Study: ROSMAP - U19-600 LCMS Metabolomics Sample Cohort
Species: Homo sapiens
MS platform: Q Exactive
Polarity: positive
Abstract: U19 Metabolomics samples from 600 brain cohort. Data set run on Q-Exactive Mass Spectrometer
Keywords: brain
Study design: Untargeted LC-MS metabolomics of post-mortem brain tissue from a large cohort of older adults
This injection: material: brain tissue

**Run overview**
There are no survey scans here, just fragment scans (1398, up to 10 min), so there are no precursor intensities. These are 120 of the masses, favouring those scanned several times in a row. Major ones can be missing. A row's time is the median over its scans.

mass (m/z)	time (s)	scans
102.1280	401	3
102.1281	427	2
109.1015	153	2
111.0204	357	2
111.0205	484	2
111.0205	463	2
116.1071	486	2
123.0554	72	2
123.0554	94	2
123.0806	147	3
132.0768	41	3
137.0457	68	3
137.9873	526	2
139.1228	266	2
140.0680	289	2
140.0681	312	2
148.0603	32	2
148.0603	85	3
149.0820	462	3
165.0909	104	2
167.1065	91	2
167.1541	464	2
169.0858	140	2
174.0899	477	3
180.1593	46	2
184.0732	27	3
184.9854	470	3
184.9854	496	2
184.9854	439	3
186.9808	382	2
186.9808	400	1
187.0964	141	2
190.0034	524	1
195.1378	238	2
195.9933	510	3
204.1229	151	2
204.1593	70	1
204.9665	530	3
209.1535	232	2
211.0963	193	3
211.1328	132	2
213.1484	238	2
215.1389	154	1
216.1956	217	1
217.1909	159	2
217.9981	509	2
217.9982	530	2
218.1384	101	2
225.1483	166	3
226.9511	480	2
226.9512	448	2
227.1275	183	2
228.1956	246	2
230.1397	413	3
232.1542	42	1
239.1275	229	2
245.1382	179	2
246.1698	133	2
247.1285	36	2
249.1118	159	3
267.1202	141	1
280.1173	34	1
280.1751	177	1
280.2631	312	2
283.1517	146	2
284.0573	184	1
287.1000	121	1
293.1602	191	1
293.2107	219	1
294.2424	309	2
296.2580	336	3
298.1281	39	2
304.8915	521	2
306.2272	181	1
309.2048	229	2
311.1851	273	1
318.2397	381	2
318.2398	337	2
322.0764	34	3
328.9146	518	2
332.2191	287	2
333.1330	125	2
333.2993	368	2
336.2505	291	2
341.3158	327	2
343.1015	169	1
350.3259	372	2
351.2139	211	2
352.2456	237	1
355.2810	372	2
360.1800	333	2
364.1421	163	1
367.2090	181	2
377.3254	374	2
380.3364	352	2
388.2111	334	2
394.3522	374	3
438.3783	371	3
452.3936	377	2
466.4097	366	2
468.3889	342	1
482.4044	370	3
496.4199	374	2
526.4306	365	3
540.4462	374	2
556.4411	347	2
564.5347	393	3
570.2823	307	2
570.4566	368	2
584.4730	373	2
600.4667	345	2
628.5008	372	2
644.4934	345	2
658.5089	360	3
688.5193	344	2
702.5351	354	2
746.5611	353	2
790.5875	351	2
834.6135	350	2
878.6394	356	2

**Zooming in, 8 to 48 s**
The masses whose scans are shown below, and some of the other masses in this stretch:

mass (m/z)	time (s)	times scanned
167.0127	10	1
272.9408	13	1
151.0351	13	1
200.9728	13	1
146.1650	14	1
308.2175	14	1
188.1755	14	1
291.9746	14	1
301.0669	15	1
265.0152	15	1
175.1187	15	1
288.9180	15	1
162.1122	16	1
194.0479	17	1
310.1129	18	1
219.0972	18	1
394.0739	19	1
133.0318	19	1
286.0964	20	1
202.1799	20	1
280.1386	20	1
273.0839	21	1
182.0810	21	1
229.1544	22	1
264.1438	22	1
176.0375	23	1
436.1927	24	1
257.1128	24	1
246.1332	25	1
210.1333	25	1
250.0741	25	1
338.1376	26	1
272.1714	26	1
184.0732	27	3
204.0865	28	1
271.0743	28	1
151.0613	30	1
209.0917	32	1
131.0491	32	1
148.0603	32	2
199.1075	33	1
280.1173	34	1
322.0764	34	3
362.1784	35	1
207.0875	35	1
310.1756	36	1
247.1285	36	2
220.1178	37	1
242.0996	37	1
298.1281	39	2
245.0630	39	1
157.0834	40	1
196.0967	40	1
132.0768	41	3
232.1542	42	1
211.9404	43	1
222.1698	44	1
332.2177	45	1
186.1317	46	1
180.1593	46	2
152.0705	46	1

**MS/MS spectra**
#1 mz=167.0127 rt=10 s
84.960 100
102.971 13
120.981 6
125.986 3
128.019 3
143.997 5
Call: Likely inorganic or metal-containing ion. Estimated probability 0.80.

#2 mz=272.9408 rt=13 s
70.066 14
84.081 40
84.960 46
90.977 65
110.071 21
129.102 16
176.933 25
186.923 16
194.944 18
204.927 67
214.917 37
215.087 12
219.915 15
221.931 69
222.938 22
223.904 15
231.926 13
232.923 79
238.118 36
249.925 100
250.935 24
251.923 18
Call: Likely inorganic or metal-containing ion. Estimated probability 0.80.

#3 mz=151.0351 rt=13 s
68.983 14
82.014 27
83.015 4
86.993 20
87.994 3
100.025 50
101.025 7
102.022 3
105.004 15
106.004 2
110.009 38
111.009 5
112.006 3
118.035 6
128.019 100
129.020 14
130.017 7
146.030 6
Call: Reads as magnesium adduct ion (MgC5H7N2O2+). Estimated probability 0.79.

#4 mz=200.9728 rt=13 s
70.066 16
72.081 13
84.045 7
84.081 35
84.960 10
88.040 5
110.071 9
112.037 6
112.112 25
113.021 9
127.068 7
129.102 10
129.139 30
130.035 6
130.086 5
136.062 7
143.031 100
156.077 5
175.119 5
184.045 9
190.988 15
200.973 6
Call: No confident match or formula.

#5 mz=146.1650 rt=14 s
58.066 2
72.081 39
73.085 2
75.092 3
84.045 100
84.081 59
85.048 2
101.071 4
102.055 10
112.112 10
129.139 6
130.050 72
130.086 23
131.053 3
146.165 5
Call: Composition C7H20N3+; not identified further. Much of the strong signal is not assigned to this ion.

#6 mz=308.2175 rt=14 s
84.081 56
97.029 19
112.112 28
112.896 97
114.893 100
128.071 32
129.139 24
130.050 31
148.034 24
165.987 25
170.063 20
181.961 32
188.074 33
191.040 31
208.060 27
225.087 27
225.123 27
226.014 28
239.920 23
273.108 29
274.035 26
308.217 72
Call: Best ion formula, uncertain: C13H30N3O5+. Much of the strong signal is not assigned to this ion.

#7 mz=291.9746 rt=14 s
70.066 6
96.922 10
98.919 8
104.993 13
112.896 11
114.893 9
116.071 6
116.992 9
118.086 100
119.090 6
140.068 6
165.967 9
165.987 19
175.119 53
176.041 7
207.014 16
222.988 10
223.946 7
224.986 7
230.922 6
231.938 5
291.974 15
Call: No annotation.

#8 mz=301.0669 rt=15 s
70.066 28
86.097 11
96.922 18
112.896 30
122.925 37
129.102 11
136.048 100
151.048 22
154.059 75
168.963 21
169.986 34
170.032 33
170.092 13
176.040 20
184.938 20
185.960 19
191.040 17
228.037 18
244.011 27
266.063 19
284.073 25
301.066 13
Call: Fragments with one fitting formula: 86.097 C5H12N+.

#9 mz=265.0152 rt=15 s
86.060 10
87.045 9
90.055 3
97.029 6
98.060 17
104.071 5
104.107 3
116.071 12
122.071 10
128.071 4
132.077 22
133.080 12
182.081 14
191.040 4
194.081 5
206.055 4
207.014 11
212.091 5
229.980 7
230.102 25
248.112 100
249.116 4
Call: Fragments with one fitting formula: 97.029 C5H5O2+.

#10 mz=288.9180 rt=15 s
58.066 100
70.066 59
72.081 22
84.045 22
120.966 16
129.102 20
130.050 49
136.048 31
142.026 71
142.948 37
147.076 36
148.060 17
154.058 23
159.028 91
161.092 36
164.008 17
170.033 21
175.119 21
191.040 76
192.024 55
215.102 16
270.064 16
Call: Likely inorganic or metal-containing ion. A better scan would help confirm this. Estimated probability 0.60.

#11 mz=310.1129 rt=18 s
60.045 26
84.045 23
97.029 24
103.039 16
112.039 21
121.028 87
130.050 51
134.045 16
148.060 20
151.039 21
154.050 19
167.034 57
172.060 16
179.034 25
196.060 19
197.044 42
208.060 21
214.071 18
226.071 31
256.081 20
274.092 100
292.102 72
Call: Tentatively N-acetylneuraminate, CC(=O)NC1C(O)CC(O)(C(=O)O)OC1C(O)C(O)CO (C11H19NO9, [M+H]+). Estimated probability 0.63. Likely class: Organooxygen compounds.
Annotated peaks: 60.045: C2H6NO+ | 84.045: C4H6NO+ | 97.029: C5H5O2+ | 103.039: C4H7O3+ | 112.039: C5H6NO2+ | 121.028: C7H5O2+ | 130.050: C5H8NO3+ | 134.045: C4H8NO4+ | 148.060: C5H10NO4+ | 151.039: C8H7O3+ | 154.050: C7H8NO3+ | 167.034: C8H7O4+ | 172.060: C7H10NO4+ | 179.034: C9H7O4+ | 196.060: C9H10NO4+ | 197.044: C9H9O5+ | 208.060: C10H10NO4+ | 214.071: C9H12NO5+ | 226.071: C10H12NO5+ | 256.081: C11H14NO6+ (3 H2O lost) | 274.092: C11H16NO7+ (2 H2O lost) | 292.102: C11H18NO8+ (H2O lost)
Ranked candidates for C11H19NO9 [M+H]+: N-acetylneuraminate, CC(=O)NC1C(O)CC(O)(C(=O)O)OC1C(O)C(O)CO 0.63 | Aceneuramic acid, CC(=O)NC(C(O)CC(=O)C(=O)O)C(O)C(O)C(O)CO 0.08 | CC(=O)NC(C(O)C(O)CO)C1OC(O)(C(=O)O)CC1O 0.04 | CC(=O)NC1C(O)CC2(OC1C(O)C(O)CO)OC2(O)O 0.03 | not listed 0.22

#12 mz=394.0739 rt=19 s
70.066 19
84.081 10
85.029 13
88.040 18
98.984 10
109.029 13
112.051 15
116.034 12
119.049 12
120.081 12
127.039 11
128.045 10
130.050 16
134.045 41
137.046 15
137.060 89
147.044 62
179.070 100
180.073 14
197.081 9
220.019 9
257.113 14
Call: Ranked ion formulas (unconfirmed): C13H12N7O8+, score 0.52. If right, neutral C13H11N7O8, [M+H]+. Assuming C13H12N7O8+: fragments: 137.060 C8H9O2+, 137.046 C5H5N4O+, 130.050 C5H8NO3+, 128.045 C4H6N3O2+, 127.039 C6H7O3+, 119.049 C8H7O+, 116.034 C4H6NO3+, 112.051 C4H6N3O+, 109.029 C6H5O2+, 88.040 C3H6NO2+, 85.029 C4H5O2+.

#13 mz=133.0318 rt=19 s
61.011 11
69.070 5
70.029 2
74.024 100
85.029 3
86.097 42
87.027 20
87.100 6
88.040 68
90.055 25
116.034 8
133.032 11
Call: Losses from the precursor: CH2O2 to 87.027.

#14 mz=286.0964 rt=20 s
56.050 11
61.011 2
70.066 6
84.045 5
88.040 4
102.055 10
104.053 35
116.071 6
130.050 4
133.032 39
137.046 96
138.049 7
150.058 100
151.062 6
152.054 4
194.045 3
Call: Ranked ion formulas (unconfirmed): C10H16N5O3S+, score 0.65. If right, neutral C10H15N5O3S, [M+H]+. Assuming C10H16N5O3S+: fragment formulas: 150.058 C5H12NO2S+, 137.046 C5H5N4O+, 133.032 C5H9O2S+, 116.071 C5H10NO2+, 104.053 C4H10NS+, 102.055 C4H8NO2+, 84.045 C4H6NO+, 70.066 C4H8N+, 56.050 C3H6N+.

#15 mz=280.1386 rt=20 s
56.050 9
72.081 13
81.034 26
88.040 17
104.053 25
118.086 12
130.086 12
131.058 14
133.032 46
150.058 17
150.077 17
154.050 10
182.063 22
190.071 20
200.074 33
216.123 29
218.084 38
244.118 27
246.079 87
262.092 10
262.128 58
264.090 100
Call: Best ion formula, uncertain: C11H22NO7+. Much of the strong signal is not assigned to this ion.

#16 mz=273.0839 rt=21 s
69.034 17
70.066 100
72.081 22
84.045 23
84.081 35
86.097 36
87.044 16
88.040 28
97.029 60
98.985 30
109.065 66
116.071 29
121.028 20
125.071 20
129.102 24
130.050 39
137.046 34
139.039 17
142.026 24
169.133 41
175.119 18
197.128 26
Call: Best ion formula, uncertain: C10H9N8O2+. This spectrum alone may not be enough to confirm it.

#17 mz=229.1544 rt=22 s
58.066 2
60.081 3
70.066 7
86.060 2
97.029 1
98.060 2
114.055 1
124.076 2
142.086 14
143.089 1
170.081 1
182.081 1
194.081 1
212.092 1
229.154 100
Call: Likely Tmap, CC(C(=O)N1CCCC1C(=O)[O-])[N+](C)(C)C (C11H21N2O3, [M]+). Estimated probability 0.79.
Annotated peaks: 58.066: C3H8N+ | 60.081: C3H10N+ protonated trimethylamine | 70.066: C4H8N+ pyrrolinium (proline/pyrrolidine immonium) | 86.060: C4H8NO+ | 97.029: C5H5O2+ | 98.060: C5H8NO+ | 114.055: C5H8NO2+ | 124.076: C7H10NO+ | 142.086: C7H12NO2+ (C4H9NO lost) | 170.081: C8H12NO3+ (C3H9N lost) | 229.154: C11H21N2O3+ (precursor)
Ranked candidates for C11H20N2O3 [M]+: Tmap, CC(C(=O)N1CCCC1C(=O)[O-])[N+](C)(C)C 0.79 | not listed 0.21

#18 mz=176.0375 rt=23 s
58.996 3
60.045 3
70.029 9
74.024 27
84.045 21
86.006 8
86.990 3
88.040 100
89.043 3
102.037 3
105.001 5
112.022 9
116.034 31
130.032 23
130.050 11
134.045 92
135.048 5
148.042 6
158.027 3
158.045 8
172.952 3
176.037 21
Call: Best ion formula, uncertain: C6H10NO3S+. Estimated probability 0.75. Likely class: Carboxylic acids and derivatives.
Annotated peaks: 70.029: C3H4NO+ | 74.024: C2H4NO2+ | 84.045: C4H6NO+ (C2H4O2S lost) | 86.006: C3H4NS+ (C3H6O3 lost) | 88.040: C3H6NO2+ (C3H4OS lost) | 105.001: C3H5O2S+ (C3H5NO lost) | 112.022: C5H6NS+ (CH2O2 + H2O lost) | 116.034: C4H6NO3+ (C2H4S lost) | 130.032: C5H8NOS+ (CH2O2 lost) | 130.050: C5H8NO3+ (CH2S lost) | 148.042: C5H10NO2S+ (CO lost) | 176.037: C6H10NO3S+ (precursor)

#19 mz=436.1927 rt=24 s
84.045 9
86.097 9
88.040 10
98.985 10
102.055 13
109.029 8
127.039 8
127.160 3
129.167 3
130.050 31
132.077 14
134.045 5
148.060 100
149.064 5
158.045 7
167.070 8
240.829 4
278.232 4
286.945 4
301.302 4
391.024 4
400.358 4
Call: Fragments with one fitting formula: 158.045 C6H8NO4+, 130.050 C5H8NO3+, 127.039 C6H7O3+, 109.029 C6H5O2+, 102.055 C4H8NO2+, 88.040 C3H6NO2+, 86.097 C5H12N+, 84.045 C4H6NO+. Ranked ion formulas (unconfirmed): C18H34N3O5S2+, score 0.20.

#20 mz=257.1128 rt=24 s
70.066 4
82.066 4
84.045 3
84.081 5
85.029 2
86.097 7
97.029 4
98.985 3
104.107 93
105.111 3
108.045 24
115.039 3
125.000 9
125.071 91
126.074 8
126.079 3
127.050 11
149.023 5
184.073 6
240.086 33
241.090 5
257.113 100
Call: Tentatively 1-(beta-Ribofuranosyl)-1,4-dihydronicotinamide, NC(=O)C1=CN(C2OC(CO)C(O)C2O)C=CC1 (C11H16N2O5, [M+H]+). Estimated probability 0.52.
Annotated peaks: 70.066: C4H8N+ | 84.081: C5H10N+ | 86.097: C5H12N+ | 97.029: C5H5O2+ | 104.107: C5H14NO+ | 108.045: C6H6NO+ | 125.071: C6H9N2O+ | 127.050: C5H7N2O2+ | 149.023: C8H5O3+ | 240.086: C11H14NO5+ (NH3 lost) | 257.113: C11H17N2O5+ (precursor)
Ranked candidates for C11H16N2O5 [M+H]+: 1-(beta-Ribofuranosyl)-1,4-dihydronicotinamide, NC(=O)C1=CN(C2OC(CO)C(O)C2O)C=CC1 0.52 | O=C(NC1OC(CO)C(O)C1O)C1=CN=CCC1 0.04 | not listed 0.44

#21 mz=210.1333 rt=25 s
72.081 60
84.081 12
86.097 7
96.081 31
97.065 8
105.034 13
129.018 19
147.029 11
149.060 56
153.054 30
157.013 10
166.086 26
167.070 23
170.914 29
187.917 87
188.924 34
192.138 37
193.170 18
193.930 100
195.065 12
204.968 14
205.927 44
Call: Best ion formula, uncertain: C8H20NO5+. This ion alone may not settle the call. Much of the strong signal is not assigned to this ion.

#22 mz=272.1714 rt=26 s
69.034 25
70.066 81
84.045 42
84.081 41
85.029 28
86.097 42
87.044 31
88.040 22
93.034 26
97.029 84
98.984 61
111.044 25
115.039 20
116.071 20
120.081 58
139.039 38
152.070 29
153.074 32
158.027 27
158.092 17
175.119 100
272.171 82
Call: Best ion formula, uncertain: C11H22N5O3+. Estimated probability 0.68.
Annotated peaks: 69.034: C4H5O+ | 70.066: C4H8N+ | 84.045: C4H6NO+ | 84.081: C5H10N+ | 85.029: C4H5O2+ | 86.097: C5H12N+ | 87.044: C4H7O2+ | 88.040: C3H6NO2+ | 93.034: C6H5O+ | 97.029: C5H5O2+ | 111.044: C6H7O2+ | 115.039: C5H7O3+ | 116.071: C5H10NO2+ | 120.081: C8H10N+ | 139.039: C7H7O3+ | 152.070: C8H10NO2+ | 158.092: C6H12N3O2+ | 175.119: C6H15N4O2+ (C5H7NO lost) | 272.171: C11H22N5O3+ (precursor)
Ranked candidates for C11H21N5O3 [M+H]+: NC(N)=NCCCC(N)C(=O)N1CCCC1C(=O)O 0.10 | not listed 0.90

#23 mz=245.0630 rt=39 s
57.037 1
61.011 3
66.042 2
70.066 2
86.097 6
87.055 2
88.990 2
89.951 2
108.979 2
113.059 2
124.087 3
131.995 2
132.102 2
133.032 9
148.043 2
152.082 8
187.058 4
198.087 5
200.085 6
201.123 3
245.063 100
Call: Fragments with one fitting formula: 152.082 C7H10N3O+, 87.055 C3H7N2O+.

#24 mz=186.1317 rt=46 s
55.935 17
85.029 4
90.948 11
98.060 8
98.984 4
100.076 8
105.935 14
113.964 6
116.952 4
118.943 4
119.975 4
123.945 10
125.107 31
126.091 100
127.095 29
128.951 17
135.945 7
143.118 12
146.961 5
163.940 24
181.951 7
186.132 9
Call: Likely formula C9H16N2O2 ([M+H]+, ion C9H17N2O2+). The selected precursor is its M+1 isotope peak. Estimated probability 0.72.

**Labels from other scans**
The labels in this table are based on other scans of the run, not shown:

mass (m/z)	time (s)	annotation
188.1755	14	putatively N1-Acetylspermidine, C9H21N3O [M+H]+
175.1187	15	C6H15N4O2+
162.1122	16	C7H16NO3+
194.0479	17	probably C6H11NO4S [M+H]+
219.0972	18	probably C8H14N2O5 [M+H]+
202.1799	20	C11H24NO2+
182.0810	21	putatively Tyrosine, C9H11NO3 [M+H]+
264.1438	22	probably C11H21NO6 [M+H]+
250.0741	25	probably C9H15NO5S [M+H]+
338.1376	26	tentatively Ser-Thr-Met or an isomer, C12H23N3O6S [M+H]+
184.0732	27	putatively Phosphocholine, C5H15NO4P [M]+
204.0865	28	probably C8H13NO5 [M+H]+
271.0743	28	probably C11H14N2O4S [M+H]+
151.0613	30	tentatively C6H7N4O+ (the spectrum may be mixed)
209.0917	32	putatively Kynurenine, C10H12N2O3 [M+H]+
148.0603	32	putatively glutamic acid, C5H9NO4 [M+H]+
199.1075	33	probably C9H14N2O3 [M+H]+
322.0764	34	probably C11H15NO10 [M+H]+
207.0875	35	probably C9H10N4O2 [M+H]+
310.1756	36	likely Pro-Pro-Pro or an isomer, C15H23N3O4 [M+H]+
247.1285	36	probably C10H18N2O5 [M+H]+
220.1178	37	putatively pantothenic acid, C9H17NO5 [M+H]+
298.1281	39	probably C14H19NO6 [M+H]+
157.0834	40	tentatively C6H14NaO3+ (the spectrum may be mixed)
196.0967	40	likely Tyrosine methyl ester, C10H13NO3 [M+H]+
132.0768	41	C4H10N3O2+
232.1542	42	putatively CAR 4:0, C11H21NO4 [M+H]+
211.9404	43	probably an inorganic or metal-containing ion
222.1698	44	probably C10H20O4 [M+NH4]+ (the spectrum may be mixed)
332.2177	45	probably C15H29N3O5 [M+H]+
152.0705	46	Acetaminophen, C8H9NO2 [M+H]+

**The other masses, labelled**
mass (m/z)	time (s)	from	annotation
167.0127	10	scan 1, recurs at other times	probably an inorganic or metal-containing ion (perhaps background, or a peak's tail)
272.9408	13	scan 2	probably an inorganic or metal-containing ion
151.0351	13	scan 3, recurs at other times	probably a magnesium adduct ion (perhaps background, or a peak's tail)
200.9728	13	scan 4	unknown
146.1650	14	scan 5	probably C7H20N3+ (the spectrum may be mixed)
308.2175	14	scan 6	tentatively C13H30N3O5+ (the spectrum may be mixed)
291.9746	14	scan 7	unknown
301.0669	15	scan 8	unknown
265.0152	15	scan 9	unknown
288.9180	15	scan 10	probably an inorganic or metal-containing ion
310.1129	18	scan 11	tentatively N-acetylneuraminate, C11H19NO9 [M+H]+
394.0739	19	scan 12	unknown
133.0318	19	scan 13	unknown
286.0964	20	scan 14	unknown
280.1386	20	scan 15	tentatively C11H22NO7+ (the spectrum may be mixed)
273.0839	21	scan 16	tentatively C10H9N8O2+
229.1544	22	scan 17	likely Tmap, C11H21N2O3 [M]+
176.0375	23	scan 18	tentatively C6H10NO3S+
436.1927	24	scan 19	unknown
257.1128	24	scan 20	tentatively 1-(beta-Ribofuranosyl)-1,4-dihydronicotinamide, C11H16N2O5 [M+H]+
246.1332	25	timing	probably [M+H-H2O]+ of the molecule that gives 264.1438 (C11H21NO6)
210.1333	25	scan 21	tentatively C8H20NO5+ (the spectrum may be mixed)
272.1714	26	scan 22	tentatively C11H22N5O3+
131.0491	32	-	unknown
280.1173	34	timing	probably [M+H-H2O]+ of the molecule that gives 298.1281 (C14H19NO6)
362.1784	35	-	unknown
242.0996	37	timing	probably [M+Na]+ of the molecule that gives 220.1178 (putatively pantothenic acid)
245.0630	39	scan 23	unknown
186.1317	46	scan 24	perhaps an isotope peak of C9H17N2O2+
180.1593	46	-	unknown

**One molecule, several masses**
- At 22 s, 2 masses probably come from one molecule, C11H21NO6: 264.1438 [M+H]+ and 246.1332 [M+H-H2O]+.
- At 37 s, 2 masses probably come from one molecule, putatively pantothenic acid (C9H17NO5): 220.1178 [M+H]+ and 242.0996 [M+Na]+.
- At 39 s, 2 masses probably come from one molecule, C14H19NO6: 298.1281 [M+H]+ and 280.1173 [M+H-H2O]+.